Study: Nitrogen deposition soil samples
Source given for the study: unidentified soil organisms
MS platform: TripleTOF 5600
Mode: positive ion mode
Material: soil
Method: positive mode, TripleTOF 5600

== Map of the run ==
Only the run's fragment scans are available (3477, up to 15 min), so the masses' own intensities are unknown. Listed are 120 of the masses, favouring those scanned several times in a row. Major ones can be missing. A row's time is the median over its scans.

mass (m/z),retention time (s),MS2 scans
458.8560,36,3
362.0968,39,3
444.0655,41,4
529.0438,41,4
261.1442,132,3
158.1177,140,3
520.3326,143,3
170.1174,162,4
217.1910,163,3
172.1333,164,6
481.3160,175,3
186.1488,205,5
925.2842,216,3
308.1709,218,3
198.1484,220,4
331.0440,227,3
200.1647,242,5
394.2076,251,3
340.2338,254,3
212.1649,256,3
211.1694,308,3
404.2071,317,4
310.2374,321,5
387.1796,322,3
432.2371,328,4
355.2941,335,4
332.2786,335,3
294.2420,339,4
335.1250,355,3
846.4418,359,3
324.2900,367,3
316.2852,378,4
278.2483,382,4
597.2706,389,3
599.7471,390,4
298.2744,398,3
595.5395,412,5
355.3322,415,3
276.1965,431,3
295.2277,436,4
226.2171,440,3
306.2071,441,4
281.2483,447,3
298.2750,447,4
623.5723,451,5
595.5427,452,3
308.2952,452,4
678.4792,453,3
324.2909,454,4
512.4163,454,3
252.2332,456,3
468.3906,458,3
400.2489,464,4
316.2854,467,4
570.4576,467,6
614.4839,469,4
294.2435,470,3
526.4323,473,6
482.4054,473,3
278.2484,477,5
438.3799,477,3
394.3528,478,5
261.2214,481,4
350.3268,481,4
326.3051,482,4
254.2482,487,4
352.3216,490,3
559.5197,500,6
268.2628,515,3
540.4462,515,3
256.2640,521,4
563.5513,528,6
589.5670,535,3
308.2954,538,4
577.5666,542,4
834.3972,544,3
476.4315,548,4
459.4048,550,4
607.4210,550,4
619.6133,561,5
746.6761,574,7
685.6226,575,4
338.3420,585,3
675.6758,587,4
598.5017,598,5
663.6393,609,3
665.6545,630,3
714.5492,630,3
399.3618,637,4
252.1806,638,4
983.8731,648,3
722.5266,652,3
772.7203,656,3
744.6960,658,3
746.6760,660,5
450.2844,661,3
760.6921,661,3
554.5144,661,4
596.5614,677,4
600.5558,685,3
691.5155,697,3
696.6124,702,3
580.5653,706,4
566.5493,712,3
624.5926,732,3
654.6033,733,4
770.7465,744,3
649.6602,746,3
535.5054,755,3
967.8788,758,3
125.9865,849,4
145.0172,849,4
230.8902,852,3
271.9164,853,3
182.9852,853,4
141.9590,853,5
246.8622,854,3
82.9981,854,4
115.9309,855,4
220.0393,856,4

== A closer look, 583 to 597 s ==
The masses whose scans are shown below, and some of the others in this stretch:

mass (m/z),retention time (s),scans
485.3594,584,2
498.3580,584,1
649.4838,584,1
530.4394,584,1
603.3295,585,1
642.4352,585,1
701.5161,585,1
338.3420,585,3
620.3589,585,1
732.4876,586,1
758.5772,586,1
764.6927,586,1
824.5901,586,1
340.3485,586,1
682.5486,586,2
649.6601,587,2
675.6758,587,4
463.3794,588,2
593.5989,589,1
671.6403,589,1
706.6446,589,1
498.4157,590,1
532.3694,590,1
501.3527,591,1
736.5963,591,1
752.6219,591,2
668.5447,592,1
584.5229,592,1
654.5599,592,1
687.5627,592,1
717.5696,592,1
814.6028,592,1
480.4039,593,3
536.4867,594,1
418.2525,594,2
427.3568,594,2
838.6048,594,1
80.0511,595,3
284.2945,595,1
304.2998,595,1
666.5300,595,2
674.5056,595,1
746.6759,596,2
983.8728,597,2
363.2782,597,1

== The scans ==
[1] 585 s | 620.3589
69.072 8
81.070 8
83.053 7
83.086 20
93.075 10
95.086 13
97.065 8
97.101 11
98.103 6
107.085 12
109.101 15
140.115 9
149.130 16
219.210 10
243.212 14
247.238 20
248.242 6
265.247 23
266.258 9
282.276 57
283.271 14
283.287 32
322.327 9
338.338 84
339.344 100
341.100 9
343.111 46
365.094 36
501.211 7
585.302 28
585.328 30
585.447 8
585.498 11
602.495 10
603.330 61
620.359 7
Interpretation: Mass differences fit NH3 to 603.330. Fragments with one fitting formula: 97.101 C7H13+, 83.086 C6H11+, 81.070 C6H9+.

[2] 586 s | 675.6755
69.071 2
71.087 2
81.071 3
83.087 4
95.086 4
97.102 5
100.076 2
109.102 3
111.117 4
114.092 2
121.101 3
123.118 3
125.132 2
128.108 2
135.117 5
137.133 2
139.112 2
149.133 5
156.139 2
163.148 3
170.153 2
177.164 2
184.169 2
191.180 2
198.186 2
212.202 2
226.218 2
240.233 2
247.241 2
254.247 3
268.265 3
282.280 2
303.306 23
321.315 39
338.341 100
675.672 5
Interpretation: The ion is C44H87N2O2+. Confidence 0.98.
Peak assignments:
  m/z 83.087 C6H11+
  m/z 97.102 C7H13+
  m/z 135.117 C10H15+
  m/z 149.133 C11H17+
  m/z 303.306 C22H39+
  m/z 321.315 C22H41O+
  m/z 338.341 C22H44NO+
  m/z 675.672 C44H87N2O2+ precursor

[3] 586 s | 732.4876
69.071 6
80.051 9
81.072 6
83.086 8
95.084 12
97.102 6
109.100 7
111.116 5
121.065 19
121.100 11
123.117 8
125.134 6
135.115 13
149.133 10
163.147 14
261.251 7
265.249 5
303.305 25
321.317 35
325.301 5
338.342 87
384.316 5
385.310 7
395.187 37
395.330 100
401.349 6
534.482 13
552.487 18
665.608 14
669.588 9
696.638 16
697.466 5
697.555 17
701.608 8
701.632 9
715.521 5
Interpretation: Fragments with one fitting formula: 149.133 C11H17+, 125.134 C9H17+, 123.117 C9H15+, 111.116 C8H15+, 97.102 C7H13+, 83.086 C6H11+, 69.071 C5H9+.

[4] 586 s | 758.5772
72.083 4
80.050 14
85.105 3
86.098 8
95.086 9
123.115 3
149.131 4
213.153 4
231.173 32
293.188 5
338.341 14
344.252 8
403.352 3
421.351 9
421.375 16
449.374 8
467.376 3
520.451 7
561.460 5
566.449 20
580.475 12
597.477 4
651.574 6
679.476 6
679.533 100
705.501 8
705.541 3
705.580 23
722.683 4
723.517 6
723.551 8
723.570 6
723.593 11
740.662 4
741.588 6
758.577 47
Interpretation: Fragments with one fitting formula: 95.086 C7H11+, 80.050 C5H6N+.

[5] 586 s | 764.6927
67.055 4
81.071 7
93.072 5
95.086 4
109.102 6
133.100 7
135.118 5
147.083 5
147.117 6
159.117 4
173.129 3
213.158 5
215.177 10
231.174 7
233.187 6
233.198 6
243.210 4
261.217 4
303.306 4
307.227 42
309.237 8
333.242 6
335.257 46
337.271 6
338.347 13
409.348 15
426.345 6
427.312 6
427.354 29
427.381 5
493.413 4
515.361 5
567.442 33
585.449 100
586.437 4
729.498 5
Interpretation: Fragments with one fitting formula: 147.117 C11H15+, 109.102 C8H13+, 81.071 C6H9+.

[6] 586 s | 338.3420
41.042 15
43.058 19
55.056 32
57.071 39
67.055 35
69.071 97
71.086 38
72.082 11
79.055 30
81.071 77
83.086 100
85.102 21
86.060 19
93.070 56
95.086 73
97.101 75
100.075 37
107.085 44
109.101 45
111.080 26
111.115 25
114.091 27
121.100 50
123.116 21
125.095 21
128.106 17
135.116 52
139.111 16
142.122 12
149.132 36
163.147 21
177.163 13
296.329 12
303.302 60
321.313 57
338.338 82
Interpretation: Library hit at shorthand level: FA 22:1 amide | C22H43NO | [M+H]+. Class: fatty acid amide.
Peak assignments:
  m/z 57.071 C4H9+
  m/z 67.055 C5H7+
  m/z 69.071 C5H9+
  m/z 71.086 C5H11+
  m/z 79.055 C6H7+
  m/z 81.071 C6H9+
  m/z 83.086 C6H11+
  m/z 85.102 C6H13+
  m/z 86.060 C4H8NO+
  m/z 93.070 C7H9+
  m/z 95.086 C7H11+
  m/z 97.101 C7H13+
  m/z 100.075 C5H10NO+
  m/z 107.085 C8H11+
  m/z 109.101 C8H13+
  m/z 111.080 C7H11O+
  m/z 114.091 C6H12NO+
  m/z 121.100 C9H13+
  m/z 123.116 C9H15+
  m/z 125.095 C8H13O+
  m/z 128.106 C7H14NO+
  m/z 135.116 C10H15+
  m/z 139.111 C9H15O+
  m/z 142.122 C8H16NO+
  m/z 149.132 C11H17+
  m/z 163.147 C12H19+
  m/z 177.163 C13H21+
  m/z 303.302 C22H39+ loss of H2O + NH3
  m/z 321.313 C22H41O+ loss of NH3
  m/z 338.338 C22H44NO+ precursor

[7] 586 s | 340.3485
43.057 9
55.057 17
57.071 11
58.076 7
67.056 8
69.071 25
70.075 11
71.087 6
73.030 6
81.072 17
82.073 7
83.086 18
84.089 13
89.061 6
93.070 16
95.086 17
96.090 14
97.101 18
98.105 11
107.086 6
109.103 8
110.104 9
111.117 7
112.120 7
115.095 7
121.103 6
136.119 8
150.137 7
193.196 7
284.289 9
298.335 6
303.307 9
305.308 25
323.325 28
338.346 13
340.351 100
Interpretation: The ion is C22H44NO+. What was isolated is the M+2 isotope of that ion.

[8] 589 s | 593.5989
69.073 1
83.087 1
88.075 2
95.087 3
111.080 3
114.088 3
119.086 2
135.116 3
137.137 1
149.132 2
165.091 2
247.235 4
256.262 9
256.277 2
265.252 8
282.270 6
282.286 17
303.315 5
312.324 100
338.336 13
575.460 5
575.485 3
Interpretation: Ranked ion formulas (unconfirmed): C38H77N2O2+, score 0.37.

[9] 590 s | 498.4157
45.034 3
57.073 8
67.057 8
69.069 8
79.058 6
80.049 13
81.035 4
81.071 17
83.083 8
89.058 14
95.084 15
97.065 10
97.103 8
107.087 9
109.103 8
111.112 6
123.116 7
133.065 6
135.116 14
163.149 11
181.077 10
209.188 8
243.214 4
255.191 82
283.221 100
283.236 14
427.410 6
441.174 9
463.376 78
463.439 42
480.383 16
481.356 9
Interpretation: Mass differences fit H2O + NH3 to 463.376. Fragments with one fitting formula: 163.149 C12H19+, 109.103 C8H13+, 107.087 C8H11+, 81.071 C6H9+, 69.069 C5H9+.

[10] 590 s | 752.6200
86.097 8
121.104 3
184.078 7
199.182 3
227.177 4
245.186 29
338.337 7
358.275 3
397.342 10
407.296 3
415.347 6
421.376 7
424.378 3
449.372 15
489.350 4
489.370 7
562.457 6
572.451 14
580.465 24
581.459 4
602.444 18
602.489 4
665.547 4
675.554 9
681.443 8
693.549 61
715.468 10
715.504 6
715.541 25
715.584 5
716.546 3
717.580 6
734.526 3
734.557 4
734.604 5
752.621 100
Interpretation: Mass differences fit H2O + NH3 to 717.580, C3H9N to 693.549. Fragments with one fitting formula: 86.097 C5H12N+.

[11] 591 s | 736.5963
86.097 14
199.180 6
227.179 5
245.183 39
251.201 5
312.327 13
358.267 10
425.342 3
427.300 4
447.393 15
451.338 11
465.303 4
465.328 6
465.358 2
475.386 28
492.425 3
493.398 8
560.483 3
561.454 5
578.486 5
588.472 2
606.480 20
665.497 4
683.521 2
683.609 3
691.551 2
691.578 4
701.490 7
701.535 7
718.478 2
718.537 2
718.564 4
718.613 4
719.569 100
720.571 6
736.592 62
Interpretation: Mass differences fit NH3 to 719.569. Fragments with one fitting formula: 86.097 C5H12N+.

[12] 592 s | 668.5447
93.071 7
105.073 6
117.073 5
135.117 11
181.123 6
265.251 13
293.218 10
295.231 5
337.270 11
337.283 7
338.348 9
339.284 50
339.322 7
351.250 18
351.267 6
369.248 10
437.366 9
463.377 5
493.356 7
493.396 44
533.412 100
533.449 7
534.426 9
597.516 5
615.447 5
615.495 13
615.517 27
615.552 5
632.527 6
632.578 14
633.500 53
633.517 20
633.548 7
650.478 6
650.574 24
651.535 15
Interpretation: Fragments with one fitting formula: 135.117 C10H15+, 93.071 C7H9+.

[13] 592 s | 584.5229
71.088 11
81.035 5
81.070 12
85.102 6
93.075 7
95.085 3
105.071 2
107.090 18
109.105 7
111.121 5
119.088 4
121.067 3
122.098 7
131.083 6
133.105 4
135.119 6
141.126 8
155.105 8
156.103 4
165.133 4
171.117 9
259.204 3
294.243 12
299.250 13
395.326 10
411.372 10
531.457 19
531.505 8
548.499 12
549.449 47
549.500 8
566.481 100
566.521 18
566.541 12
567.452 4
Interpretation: Best ion formula, uncertain: C35H70NO5+. Some main peaks are unassigned, so the spectrum may be mixed.

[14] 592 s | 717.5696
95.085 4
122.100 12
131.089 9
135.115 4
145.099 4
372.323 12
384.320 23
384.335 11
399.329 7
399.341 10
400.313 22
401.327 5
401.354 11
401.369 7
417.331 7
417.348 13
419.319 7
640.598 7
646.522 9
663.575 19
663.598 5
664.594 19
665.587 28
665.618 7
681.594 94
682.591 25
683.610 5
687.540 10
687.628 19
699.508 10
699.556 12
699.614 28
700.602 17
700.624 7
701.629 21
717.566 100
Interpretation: Mass differences fit H2O to 699.556, HCl to 681.594.

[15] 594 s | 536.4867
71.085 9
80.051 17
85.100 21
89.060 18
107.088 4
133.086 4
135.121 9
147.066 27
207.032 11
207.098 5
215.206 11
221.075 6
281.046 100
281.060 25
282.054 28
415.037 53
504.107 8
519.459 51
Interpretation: Mass differences fit NH3 to 519.459. Fragments with one fitting formula: 89.060 C4H9O2+, 80.051 C5H6N+, 71.085 C5H11+. Possible markers: 89.060 (polyethylene glycol unit).

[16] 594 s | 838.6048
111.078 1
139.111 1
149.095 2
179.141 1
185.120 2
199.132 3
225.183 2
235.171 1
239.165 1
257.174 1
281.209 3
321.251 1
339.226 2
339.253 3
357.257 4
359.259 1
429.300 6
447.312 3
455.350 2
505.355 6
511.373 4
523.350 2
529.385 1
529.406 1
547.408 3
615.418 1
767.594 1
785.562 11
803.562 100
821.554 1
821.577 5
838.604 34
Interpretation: C47H84NO11+; most likely C47H80O11 as [M+NH4]+. No structure assigned. Confidence 0.82.
Peak assignments:
  m/z 429.300 C27H41O4+
  m/z 505.355 C30H49O6+
  m/z 785.562 C47H77O9+ loss of 2 H2O + NH3
  m/z 803.562 C47H79O10+ loss of H2O + NH3
  m/z 821.577 C47H81O11+ loss of NH3
  m/z 838.604 C47H84NO11+ precursor

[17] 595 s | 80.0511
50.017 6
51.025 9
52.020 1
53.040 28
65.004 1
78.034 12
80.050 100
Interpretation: The ion is C5H6N+. Confidence 0.91. Class: Pyridines and derivatives.
Peak assignments:
  m/z 53.040 C4H5+ loss of HCN
  m/z 80.050 C5H6N+ precursor

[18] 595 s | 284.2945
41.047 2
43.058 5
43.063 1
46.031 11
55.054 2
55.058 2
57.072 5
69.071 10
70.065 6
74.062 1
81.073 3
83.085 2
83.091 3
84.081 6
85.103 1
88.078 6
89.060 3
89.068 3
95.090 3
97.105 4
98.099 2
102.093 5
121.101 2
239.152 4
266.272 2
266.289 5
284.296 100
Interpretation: Fragments with one fitting formula: 84.081 C5H10N+, 83.085 C6H11+, 70.065 C4H8N+, 69.071 C5H9+, 55.054 C4H7+. Possible markers: 84.081 (lysine or pipecolate immonium), 70.065 (proline immonium).

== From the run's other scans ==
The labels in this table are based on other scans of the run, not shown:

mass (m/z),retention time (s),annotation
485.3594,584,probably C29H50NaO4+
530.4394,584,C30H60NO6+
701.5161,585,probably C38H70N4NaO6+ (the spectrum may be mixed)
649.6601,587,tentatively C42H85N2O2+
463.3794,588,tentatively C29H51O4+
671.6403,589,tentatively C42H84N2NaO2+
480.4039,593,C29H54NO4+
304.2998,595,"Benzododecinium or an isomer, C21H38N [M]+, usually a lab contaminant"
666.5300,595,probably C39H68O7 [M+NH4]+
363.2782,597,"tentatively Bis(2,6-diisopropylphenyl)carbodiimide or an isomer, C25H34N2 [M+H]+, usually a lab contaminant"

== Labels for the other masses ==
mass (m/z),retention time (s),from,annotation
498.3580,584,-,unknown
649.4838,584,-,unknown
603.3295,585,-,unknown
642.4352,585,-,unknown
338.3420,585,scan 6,"putatively FA 22:1 amide, C22H43NO [M+H]+, usually a lab contaminant"
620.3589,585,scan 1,unknown
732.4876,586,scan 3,unknown
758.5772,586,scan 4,unknown
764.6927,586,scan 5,unknown
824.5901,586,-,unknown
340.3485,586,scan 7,perhaps an isotope peak of C22H44NO+
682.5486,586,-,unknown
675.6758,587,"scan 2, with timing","probably [2M+H]+ of the molecule that gives 338.3420 (putatively FA 22:1 amide), usually a lab contaminant"
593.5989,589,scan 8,unknown
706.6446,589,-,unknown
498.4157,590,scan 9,unknown
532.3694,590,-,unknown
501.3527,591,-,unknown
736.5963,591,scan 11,unknown
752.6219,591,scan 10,unknown
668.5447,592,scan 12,unknown
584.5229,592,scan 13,tentatively C35H70NO5+ (the spectrum may be mixed)
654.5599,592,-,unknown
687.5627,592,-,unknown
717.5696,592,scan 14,unknown
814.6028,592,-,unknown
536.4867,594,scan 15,unknown
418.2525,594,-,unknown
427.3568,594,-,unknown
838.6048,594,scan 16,probably C47H80O11 [M+NH4]+
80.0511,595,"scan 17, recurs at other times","C5H6N+ (perhaps background, or a peak's tail)"
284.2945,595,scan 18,unknown
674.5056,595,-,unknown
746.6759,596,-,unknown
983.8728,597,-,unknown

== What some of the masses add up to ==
- At 585 s, 2 masses probably come from one molecule, putatively FA 22:1 amide (C22H43NO), usually a lab contaminant: 338.3420 [M+H]+ and 675.6758 [2M+H]+.